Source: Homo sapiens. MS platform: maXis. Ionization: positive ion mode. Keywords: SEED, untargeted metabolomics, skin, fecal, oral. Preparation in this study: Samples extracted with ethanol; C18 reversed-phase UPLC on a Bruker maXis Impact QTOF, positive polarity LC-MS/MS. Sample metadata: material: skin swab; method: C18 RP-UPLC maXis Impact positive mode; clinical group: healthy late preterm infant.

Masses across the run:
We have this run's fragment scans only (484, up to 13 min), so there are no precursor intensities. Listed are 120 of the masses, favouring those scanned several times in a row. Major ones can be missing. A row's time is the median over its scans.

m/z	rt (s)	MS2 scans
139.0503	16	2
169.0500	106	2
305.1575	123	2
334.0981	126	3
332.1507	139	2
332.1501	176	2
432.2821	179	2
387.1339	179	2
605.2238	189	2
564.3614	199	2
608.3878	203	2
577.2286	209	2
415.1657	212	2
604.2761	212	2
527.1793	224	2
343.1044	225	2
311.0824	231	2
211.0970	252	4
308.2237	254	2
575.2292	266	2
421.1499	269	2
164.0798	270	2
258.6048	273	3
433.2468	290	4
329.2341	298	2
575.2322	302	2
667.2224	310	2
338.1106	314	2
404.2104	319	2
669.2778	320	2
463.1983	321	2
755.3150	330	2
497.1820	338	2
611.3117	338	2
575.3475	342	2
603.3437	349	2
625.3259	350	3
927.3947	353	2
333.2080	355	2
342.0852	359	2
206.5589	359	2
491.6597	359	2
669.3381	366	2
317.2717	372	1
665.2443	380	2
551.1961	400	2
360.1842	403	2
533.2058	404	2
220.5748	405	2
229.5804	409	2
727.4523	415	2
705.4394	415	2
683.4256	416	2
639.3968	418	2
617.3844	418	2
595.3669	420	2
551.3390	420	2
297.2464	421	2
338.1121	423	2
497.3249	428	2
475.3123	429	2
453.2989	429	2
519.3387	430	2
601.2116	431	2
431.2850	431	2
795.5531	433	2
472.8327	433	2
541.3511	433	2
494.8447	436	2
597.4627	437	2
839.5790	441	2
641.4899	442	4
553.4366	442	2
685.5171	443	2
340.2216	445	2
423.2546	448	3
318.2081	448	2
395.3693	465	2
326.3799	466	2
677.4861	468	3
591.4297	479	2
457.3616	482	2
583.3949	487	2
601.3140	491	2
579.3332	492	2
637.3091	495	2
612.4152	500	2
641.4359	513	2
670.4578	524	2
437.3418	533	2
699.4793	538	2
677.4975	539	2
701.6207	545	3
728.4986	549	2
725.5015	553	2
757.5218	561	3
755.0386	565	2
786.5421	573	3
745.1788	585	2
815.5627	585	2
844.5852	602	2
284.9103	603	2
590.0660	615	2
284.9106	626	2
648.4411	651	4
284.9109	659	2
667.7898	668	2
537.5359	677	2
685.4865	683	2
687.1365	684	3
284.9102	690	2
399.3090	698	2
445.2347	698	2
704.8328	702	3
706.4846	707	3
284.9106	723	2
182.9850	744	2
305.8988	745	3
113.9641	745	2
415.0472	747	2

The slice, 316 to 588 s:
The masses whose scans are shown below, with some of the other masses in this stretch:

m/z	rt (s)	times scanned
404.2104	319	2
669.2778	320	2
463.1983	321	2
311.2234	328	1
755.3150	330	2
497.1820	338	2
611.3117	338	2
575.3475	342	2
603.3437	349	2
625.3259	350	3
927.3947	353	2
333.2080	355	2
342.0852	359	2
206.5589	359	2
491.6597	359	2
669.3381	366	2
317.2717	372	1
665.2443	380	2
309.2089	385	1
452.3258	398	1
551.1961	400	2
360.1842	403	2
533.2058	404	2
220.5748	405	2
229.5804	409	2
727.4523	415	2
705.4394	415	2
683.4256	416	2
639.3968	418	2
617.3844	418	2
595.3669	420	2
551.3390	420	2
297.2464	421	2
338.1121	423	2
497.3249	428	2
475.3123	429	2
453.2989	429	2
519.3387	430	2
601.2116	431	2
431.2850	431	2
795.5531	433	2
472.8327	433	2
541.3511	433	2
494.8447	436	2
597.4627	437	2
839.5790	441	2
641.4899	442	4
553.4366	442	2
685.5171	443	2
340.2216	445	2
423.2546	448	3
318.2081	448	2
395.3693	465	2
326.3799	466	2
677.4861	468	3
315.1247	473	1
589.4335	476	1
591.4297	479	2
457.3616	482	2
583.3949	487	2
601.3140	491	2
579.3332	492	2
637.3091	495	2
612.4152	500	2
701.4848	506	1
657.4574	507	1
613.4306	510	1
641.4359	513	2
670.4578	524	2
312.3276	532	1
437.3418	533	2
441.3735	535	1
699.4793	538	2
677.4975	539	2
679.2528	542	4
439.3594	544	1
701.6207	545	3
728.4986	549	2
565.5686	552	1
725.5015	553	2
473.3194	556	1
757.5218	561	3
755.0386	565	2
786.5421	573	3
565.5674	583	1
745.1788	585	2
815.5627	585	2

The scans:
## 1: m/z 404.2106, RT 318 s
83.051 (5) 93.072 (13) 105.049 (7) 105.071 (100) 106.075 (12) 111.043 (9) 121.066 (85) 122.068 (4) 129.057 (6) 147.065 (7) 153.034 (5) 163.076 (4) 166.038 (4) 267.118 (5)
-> C22H30NO6+; most likely C22H26O6 as [M+NH4]+. No structure assigned.
Chance of each structure for C22H26O6 [M+NH4]+:
- Cc1ccc(C2OC3COC(c4ccc(C)cc4)OC3C(C(O)CO)O2)cc1: 47%
- Cc1ccc(C2OCC(C(O)C(O)C3COC(c4ccc(C)cc4)O3)O2)cc1: 9%
- Cc1ccccc1C1OC2COC(c3ccccc3C)OC2C(C(O)CO)O1: 4%
- Cc1ccc(C2OCC(C3OC(c4ccc(C)cc4)OC3C(O)CO)O2)cc1: 3%
- something else: 37%
Fragment ions:
- 83.051: C5H7O+
- 105.071: C8H9+
- 111.043: C6H7O2+
- 121.066: C8H9O+
- 147.065: C6H11O4+
- 163.076: C10H11O2+

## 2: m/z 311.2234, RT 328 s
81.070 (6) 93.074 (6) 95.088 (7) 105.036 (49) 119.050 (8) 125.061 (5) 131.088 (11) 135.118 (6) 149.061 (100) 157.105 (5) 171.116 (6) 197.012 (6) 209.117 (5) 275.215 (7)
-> Ion formula C18H31O4+; adduct and structure open.
Fragment ions:
- 81.070: C6H9+
- 119.050: C8H7O+
- 125.061: C7H9O2+ (C11H22O2 lost)
- 135.118: C10H15+ (C8H16O4 lost)
- 149.061: C9H9O2+
- 171.116: C13H15+
- 209.117: C12H17O3+ (C6H14O lost)

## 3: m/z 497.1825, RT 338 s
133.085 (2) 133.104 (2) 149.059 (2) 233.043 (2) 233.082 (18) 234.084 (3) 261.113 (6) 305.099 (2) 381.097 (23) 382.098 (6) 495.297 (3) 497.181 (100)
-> C25H30NaO9+; most likely C25H30O9 as [M+Na]+. No structure assigned.
Fragment ions:
- 133.085: C6H13O3+
- 233.082: C13H13O4+
- 261.113: C15H17O4+
- 381.097: C19H18NaO7+ (C6H12O2 lost)
- 497.181: C25H30NaO9+ (precursor)

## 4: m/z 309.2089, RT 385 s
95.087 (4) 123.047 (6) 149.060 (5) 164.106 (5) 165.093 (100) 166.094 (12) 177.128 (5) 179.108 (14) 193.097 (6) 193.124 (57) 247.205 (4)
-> C18H29O4+; most likely C18H28O4 as [M+H]+. No structure assigned.
Fragment ions:
- 95.087: C7H11+
- 149.060: C9H9O2+ (C9H20O2 lost)
- 165.093: C10H13O2+ (C8H16O2 lost)
- 177.128: C12H17O+ (C6H12O3 lost)
- 179.108: C11H15O2+ (C7H14O2 lost)
- 193.124: C12H17O2+ (C6H12O2 lost)
- 247.205: C17H27O+ (CH2O3 lost)

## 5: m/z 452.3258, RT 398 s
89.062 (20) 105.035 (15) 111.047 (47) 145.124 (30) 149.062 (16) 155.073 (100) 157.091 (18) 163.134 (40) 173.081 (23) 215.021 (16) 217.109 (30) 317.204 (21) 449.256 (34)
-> Ion formula C22H46NO8+; adduct and structure open.
Fragment ions:
- 105.035: C7H5O+
- 145.124: C8H17O2+
- 163.134: C8H19O3+
- 173.081: C8H13O4+
- 217.109: C10H17O5+

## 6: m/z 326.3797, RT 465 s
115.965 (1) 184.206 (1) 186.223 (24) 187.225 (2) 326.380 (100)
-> [M]+ of C22H48N: Didecyl-dimethylammonium, CCCCCCCCCC[N+](C)(C)CCCCCCCCCC, or an isomer much like it.
Fragment ions:
- 184.206: C12H26N+ (C10H22 lost)
- 186.223: C12H28N+ (C10H20 lost)
- 326.380: C22H48N+ (precursor)

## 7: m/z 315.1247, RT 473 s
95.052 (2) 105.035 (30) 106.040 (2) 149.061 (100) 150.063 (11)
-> [M+H]+ of C18H18O5; probably Diethylene glycol dibenzoate, O=C(OCCOCCOC(=O)c1ccccc1)c1ccccc1 or a near isomer.
Chance of each structure for C18H18O5 [M+H]+:
- Diethylene glycol dibenzoate, O=C(OCCOCCOC(=O)c1ccccc1)c1ccccc1: 45%
- something else: 55%
Fragment ions:
- 105.035: C7H5O+
- 149.061: C9H9O2+ (C9H10O3 lost)

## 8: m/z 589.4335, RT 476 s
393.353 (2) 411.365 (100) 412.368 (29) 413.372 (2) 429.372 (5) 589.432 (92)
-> Tentative composition C30H62NaO9+. Another ion of the same compound would help confirm this.

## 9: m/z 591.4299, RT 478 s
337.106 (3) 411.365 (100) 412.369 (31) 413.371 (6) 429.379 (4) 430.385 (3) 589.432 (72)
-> Tentative composition C35H59O7+. A better scan would help confirm this.

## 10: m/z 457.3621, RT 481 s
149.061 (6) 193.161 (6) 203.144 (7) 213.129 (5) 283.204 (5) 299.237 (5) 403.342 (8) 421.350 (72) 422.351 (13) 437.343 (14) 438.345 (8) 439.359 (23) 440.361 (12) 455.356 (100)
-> Tentative composition C30H47O3+. What was isolated is the M+2 isotope of that ion.

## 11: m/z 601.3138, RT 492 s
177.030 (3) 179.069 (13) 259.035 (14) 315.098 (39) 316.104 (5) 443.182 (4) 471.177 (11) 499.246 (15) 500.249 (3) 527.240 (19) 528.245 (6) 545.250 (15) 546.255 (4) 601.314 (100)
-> C28H51NaO10P+; most likely C28H51O10P as [M+Na]+. No structure assigned. A better scan would help confirm this.
Fragment ions:
- 443.182: C19H33NaO8P+ (C9H18O2 lost)
- 471.177: C20H33NaO9P+ (C8H18O lost)
- 527.240: C24H41NaO9P+ (C4H10O lost)
- 545.250: C24H43NaO10P+ (C4H8 lost)
- 601.314: C28H51NaO10P+ (precursor)

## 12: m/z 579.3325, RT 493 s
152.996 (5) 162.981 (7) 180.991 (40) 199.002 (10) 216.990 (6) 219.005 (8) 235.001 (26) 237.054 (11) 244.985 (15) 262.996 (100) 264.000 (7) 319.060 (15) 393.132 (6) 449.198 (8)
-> Comes out with scan 11, and together they fit one molecule, C28H51O10P, as [M+Na]+ there and [M+H]+ here. The ion is then C28H52O10P+.
Chance of each structure for C28H51O10P [M+H]+:
- CCCCOC(=O)CC(C(=O)OCCCC)P(=O)(OCCCC)C(CC(=O)OCCCC)C(=O)OCCCC (in silico): 13%
- something else: 87%
Fragment ions:
- 152.996: C3H6O5P+
- 162.981: C4H4O5P+
- 180.991: C4H6O6P+
- 216.990: C7H6O6P+
- 219.005: C7H8O6P+
- 244.985: C8H6O7P+
- 393.132: C16H26O9P+ (C12H26O lost)
- 449.198: C20H34O9P+ (C8H18O lost)

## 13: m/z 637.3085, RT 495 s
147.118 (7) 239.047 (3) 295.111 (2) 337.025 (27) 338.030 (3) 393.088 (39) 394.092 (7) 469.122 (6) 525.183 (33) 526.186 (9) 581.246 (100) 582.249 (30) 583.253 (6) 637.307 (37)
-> Mass differences fit C4H8 to 581.246. Ranked ion formulas (unconfirmed): C29H49O15+ 0.48. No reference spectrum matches.

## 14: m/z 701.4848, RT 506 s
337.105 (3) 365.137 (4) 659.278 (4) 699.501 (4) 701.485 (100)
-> Tentative composition C36H70NaO11+. A better scan would help confirm this.

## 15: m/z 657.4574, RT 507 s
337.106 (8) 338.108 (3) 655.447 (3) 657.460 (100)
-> Ion formula C34H66NaO10+; adduct and structure open. Another ion of the same compound would help confirm this.

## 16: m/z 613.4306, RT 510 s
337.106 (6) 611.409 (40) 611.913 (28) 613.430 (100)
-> Ion formula C32H62NaO9+; adduct and structure open. Another ion of the same compound would help confirm this.

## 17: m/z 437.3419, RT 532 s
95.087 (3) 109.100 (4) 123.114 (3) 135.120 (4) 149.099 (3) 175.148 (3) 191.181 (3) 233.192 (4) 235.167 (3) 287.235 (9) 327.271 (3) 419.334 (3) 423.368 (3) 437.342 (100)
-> Ion formula C30H45O2+; adduct and structure open. Likely class: Prenol lipids. A better scan would help confirm this.
Chance of each structure for C30H44O2 [M+H]+:
- CC1CCC2(C)CCC3(C)C(=CC(=O)C4C5(C)C=CC(=O)C(C)(C)C5CCC43C)C2C1C (in silico): 9%
- CC1(C)CCC2(C)CCC3(C)C(=CC(=O)C4C5(C)C=CC(=O)C(C)(C)C5CCC43C)C2C1 (in silico): 7%
- something else: 84%
Fragment ions:
- 95.087: C7H11+
- 109.100: C8H13+
- 175.148: C13H19+
- 191.181: C14H23+
- 233.192: C16H25O+
- 287.235: C20H31O+ (C10H14O lost)
- 327.271: C23H35O+ (C7H10O lost)
- 419.334: C30H43O+ (H2O lost)
- 437.342: C30H45O2+ (precursor)

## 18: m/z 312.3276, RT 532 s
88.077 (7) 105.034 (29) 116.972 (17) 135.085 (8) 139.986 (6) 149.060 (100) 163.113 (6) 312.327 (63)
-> Ion formula C20H42NO+; adduct and structure open. A better scan would help confirm this. Some main peaks are unassigned, so the spectrum may be mixed.

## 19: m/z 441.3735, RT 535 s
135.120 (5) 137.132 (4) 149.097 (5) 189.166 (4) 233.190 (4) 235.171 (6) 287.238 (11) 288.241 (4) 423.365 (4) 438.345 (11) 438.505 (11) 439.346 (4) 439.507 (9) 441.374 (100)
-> C30H49O2+; most likely C30H48O2 as [M+H]+. No structure assigned.

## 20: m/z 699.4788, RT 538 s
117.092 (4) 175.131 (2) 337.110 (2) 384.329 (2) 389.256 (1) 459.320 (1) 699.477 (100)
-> Tentative composition C38H69NO8P+. What was isolated is the M+1 isotope of that ion.

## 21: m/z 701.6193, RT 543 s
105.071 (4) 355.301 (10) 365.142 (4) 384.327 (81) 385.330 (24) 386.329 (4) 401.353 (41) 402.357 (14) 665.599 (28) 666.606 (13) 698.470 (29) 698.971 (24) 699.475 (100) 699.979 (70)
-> Tentative composition C44H81N2O4+.

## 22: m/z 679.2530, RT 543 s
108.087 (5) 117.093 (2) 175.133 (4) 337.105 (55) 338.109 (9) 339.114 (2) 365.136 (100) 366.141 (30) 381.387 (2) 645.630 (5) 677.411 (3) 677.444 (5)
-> Ranked ion formulas (unconfirmed): C40H39O10+ 0.30. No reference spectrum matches.

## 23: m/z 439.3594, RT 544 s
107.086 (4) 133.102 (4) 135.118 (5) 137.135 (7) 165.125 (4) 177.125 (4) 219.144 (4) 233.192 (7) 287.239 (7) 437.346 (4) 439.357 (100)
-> Ion formula C30H47O2+; adduct and structure open. A better scan would help confirm this.
Fragment ions:
- 107.086: C8H11+
- 133.102: C10H13+
- 135.118: C10H15+
- 233.192: C16H25O+
- 287.239: C20H31O+ (C10H16O lost)
- 439.357: C30H47O2+ (precursor)

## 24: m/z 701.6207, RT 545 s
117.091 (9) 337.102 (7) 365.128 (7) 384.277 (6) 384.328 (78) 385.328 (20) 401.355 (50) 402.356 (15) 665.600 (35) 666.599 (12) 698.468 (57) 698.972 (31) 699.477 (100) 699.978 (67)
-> Tentative composition C44H81N2O4+.

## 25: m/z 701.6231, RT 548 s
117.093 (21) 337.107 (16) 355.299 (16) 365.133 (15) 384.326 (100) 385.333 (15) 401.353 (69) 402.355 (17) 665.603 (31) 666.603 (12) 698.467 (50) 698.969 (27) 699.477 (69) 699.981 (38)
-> Tentative composition C44H81N2O4+.
Fragment ions:
- 117.093: C6H13O2+
- 384.326: C26H42NO+
- 385.333: C23H45O4+
- 401.353: C26H45N2O+
- 665.603: C44H77N2O2+ (2 H2O lost)

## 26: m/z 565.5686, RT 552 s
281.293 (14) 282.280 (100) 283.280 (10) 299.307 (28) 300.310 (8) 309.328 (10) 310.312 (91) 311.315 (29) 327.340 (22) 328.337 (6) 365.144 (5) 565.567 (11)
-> [M+H]+ of C36H72N2O2; probably N-[2-(hexadecanoylamino)ethyl]octadecanamide, CCCCCCCCCCCCCCCCCC(=O)NCCNC(=O)CCCCCCCCCCCCCCC or a near isomer.
Fragment ions:
- 281.293: C18H37N2+
- 282.280: C18H36NO+
- 299.307: C18H39N2O+
- 309.328: C20H41N2+
- 310.312: C20H40NO+
- 327.340: C20H43N2O+
- 565.567: C36H73N2O2+ (precursor)

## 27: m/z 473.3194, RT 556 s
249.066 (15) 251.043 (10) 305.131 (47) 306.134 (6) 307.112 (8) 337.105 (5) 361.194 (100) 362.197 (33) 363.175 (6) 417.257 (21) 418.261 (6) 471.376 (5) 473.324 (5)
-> C29H46O3P+; most likely C29H45O3P as [M+H]+. No structure assigned.
Chance of each structure for C29H45O3P [M+H]+:
- CC(C)(C)c1ccc(OP(C)(=O)Oc2ccc(C(C)(C)C)cc2C(C)(C)C)c(C(C)(C)C)c1: 25%
- bis(2,4-ditert-butylphenyl) methyl phosphite, COP(Oc1ccc(C(C)(C)C)cc1C(C)(C)C)Oc1ccc(C(C)(C)C)cc1C(C)(C)C: 14%
- Cc1cc(C(C)(C)C)c(OP(O)Oc2ccc(C(C)(C)C)cc2C(C)(C)C)c(C(C)(C)C)c1: 11%
- something else: 50%
Fragment ions:
- 249.066: C13H14O3P+
- 305.131: C17H22O3P+ (C12H24 lost)
- 361.194: C21H30O3P+ (C8H16 lost)
- 417.257: C25H38O3P+ (C4H8 lost)
- 473.324: C29H46O3P+ (precursor)

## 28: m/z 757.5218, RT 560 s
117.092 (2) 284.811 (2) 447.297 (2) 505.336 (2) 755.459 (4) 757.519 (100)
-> Tentative composition C42H75N2NaO6P+. Another ion of the same compound would help confirm this.
Fragment ions:
- 117.092: C6H13O2+
- 757.519: C42H75N2NaO6P+ (precursor)

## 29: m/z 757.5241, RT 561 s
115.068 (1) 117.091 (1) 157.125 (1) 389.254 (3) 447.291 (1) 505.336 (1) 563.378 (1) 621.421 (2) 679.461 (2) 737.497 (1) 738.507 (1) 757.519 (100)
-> Tentative composition C42H75N2NaO6P+. Another ion of the same compound would help confirm this.
Fragment ions:
- 117.091: C6H13O2+
- 757.519: C42H75N2NaO6P+ (precursor)

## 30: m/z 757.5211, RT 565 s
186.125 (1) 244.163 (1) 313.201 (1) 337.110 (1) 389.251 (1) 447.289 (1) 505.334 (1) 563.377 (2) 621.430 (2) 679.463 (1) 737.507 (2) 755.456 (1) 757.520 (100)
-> Tentative composition C42H75N2NaO6P+. Another ion of the same compound would help confirm this.

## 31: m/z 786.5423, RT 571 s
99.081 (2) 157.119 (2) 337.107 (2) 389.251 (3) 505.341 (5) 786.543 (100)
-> Tentative composition C44H78NNaO7P+. Another ion of the same compound would help confirm this.

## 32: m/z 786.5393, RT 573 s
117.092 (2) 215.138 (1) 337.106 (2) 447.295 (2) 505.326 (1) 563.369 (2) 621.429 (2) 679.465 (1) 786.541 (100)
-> Probably PC O-36:6, C44H78NO7P, as [M+Na]+. Another ion of the same compound would help confirm this.
Fragment ions:
- 117.092: C6H13O2+
- 786.541: C44H78NNaO7P+ (precursor)

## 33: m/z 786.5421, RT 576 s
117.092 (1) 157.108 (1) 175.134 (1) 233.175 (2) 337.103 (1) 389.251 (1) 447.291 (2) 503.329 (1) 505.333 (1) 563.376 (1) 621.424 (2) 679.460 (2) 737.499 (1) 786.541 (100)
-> Tentative composition C44H78NNaO7P+. Another ion of the same compound would help confirm this.
Fragment ions:
- 117.092: C6H13O2+
- 175.134: C9H19O3+
- 233.175: C12H25O4+
- 786.541: C44H78NNaO7P+ (precursor)

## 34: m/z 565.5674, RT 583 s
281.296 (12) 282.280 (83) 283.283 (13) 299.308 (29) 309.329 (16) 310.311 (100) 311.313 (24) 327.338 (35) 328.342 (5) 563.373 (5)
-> [M+H]+ of C36H72N2O2; probably N-[2-(hexadecanoylamino)ethyl]octadecanamide, CCCCCCCCCCCCCCCCCC(=O)NCCNC(=O)CCCCCCCCCCCCCCC or a near isomer.
Fragment ions:
- 281.296: C18H37N2+
- 282.280: C18H36NO+
- 299.308: C18H39N2O+
- 309.329: C20H41N2+
- 310.311: C20H40NO+
- 327.338: C20H43N2O+

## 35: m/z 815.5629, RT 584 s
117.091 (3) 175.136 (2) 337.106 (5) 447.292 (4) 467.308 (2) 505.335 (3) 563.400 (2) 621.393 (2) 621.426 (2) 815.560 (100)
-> Tentative composition C46H81NaO8P+. Another ion of the same compound would help confirm this.
Fragment ions:
- 117.091: C6H13O2+
- 815.560: C46H81NaO8P+ (precursor)

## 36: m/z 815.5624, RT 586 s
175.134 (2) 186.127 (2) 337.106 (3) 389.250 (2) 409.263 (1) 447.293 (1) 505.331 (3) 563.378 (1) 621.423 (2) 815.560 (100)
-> Tentative composition C46H81NaO8P+. Another ion of the same compound would help confirm this.
Fragment ions:
- 175.134: C9H19O3+
- 815.560: C46H81NaO8P+ (precursor)

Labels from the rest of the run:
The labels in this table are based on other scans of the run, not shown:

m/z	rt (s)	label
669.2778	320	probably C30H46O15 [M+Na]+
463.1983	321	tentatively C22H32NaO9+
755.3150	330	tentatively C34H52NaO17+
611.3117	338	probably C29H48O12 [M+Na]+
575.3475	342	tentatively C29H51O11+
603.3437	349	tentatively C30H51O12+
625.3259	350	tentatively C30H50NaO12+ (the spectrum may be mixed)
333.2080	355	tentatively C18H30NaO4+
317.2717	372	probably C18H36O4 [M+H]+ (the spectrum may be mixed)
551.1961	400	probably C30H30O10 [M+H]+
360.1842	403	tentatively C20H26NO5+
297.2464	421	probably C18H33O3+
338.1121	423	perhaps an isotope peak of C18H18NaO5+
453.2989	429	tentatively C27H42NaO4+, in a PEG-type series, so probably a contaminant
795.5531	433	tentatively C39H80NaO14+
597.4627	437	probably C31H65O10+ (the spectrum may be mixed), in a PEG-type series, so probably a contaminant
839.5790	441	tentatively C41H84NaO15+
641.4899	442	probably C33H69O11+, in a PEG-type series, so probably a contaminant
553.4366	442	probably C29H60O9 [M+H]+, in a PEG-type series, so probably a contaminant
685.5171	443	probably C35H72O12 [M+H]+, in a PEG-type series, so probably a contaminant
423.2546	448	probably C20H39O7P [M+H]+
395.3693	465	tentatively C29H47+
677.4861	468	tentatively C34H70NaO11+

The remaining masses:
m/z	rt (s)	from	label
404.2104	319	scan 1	probably C22H26O6 [M+NH4]+
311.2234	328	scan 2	C18H31O4+
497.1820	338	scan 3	probably C25H30O9 [M+Na]+
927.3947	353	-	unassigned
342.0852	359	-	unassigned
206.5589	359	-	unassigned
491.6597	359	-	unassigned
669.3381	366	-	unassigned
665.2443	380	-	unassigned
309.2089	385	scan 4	probably C18H28O4 [M+H]+
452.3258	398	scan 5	C22H46NO8+
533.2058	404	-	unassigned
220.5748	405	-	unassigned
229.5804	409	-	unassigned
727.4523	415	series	probably an ethoxylated polymer, in a series with steps of C2H4O
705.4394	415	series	probably an ethoxylated polymer, in a series with steps of C2H4O
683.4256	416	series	probably an ethoxylated polymer, in a series with steps of C2H4O
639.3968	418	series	probably an ethoxylated polymer, in a series with steps of C2H4O
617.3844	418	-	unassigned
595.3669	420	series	probably an ethoxylated polymer, in a series with steps of C2H4O
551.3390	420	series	probably an ethoxylated polymer, in a series with steps of C2H4O
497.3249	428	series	probably an ethoxylated polymer, in a series with steps of C2H4O
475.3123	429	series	probably an ethoxylated polymer, in a series with steps of C2H4O
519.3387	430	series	probably an ethoxylated polymer, in a series with steps of C2H4O
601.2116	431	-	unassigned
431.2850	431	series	probably an ethoxylated polymer, in a series with steps of C2H4O
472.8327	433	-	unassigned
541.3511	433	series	probably an ethoxylated polymer, in a series with steps of C2H4O
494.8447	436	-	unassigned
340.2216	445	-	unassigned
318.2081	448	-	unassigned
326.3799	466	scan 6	Didecyl-dimethylammonium or an isomer, C22H48N [M]+, usually a lab contaminant
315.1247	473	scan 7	likely Diethylene glycol dibenzoate or an isomer, C18H18O5 [M+H]+, usually a lab contaminant
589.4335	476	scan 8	tentatively C30H62NaO9+
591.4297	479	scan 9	tentatively C35H59O7+
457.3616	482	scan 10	perhaps an isotope peak of C30H47O3+
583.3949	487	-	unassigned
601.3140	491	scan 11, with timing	probably [M+Na]+ of the molecule that gives 579.3332 (C28H51O10P)
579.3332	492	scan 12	probably C28H51O10P [M+H]+
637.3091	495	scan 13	unassigned
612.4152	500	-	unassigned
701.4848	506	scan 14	tentatively C36H70NaO11+
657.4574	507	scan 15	probably C34H66NaO10+
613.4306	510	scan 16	probably C32H62NaO9+
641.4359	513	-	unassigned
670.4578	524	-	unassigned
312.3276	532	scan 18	probably C20H42NO+ (the spectrum may be mixed)
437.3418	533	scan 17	probably C30H45O2+
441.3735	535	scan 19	probably C30H48O2 [M+H]+
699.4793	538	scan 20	perhaps an isotope peak of C38H69NO8P+
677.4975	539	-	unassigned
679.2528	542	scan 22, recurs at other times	unassigned (perhaps background, or a peak's tail)
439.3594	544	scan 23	probably C30H47O2+
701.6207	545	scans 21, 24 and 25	tentatively C44H81N2O4+
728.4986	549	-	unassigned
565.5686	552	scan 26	likely N-[2-(hexadecanoylamino)ethyl]octadecanamide or an isomer, C36H72N2O2 [M+H]+, usually a lab contaminant
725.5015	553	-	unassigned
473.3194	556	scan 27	probably C29H45O3P [M+H]+
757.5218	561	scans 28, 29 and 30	tentatively C42H75N2NaO6P+
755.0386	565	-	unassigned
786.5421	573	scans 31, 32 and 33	likely PC O-36:6, C44H78NO7P [M+Na]+
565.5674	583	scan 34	likely N-[2-(hexadecanoylamino)ethyl]octadecanamide or an isomer, C36H72N2O2 [M+H]+, usually a lab contaminant
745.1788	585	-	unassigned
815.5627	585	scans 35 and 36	tentatively C46H81NaO8P+

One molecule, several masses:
- At 492 s, 2 masses probably come from one molecule, C28H51O10P: 579.3332 [M+H]+ and 601.3140 [M+Na]+.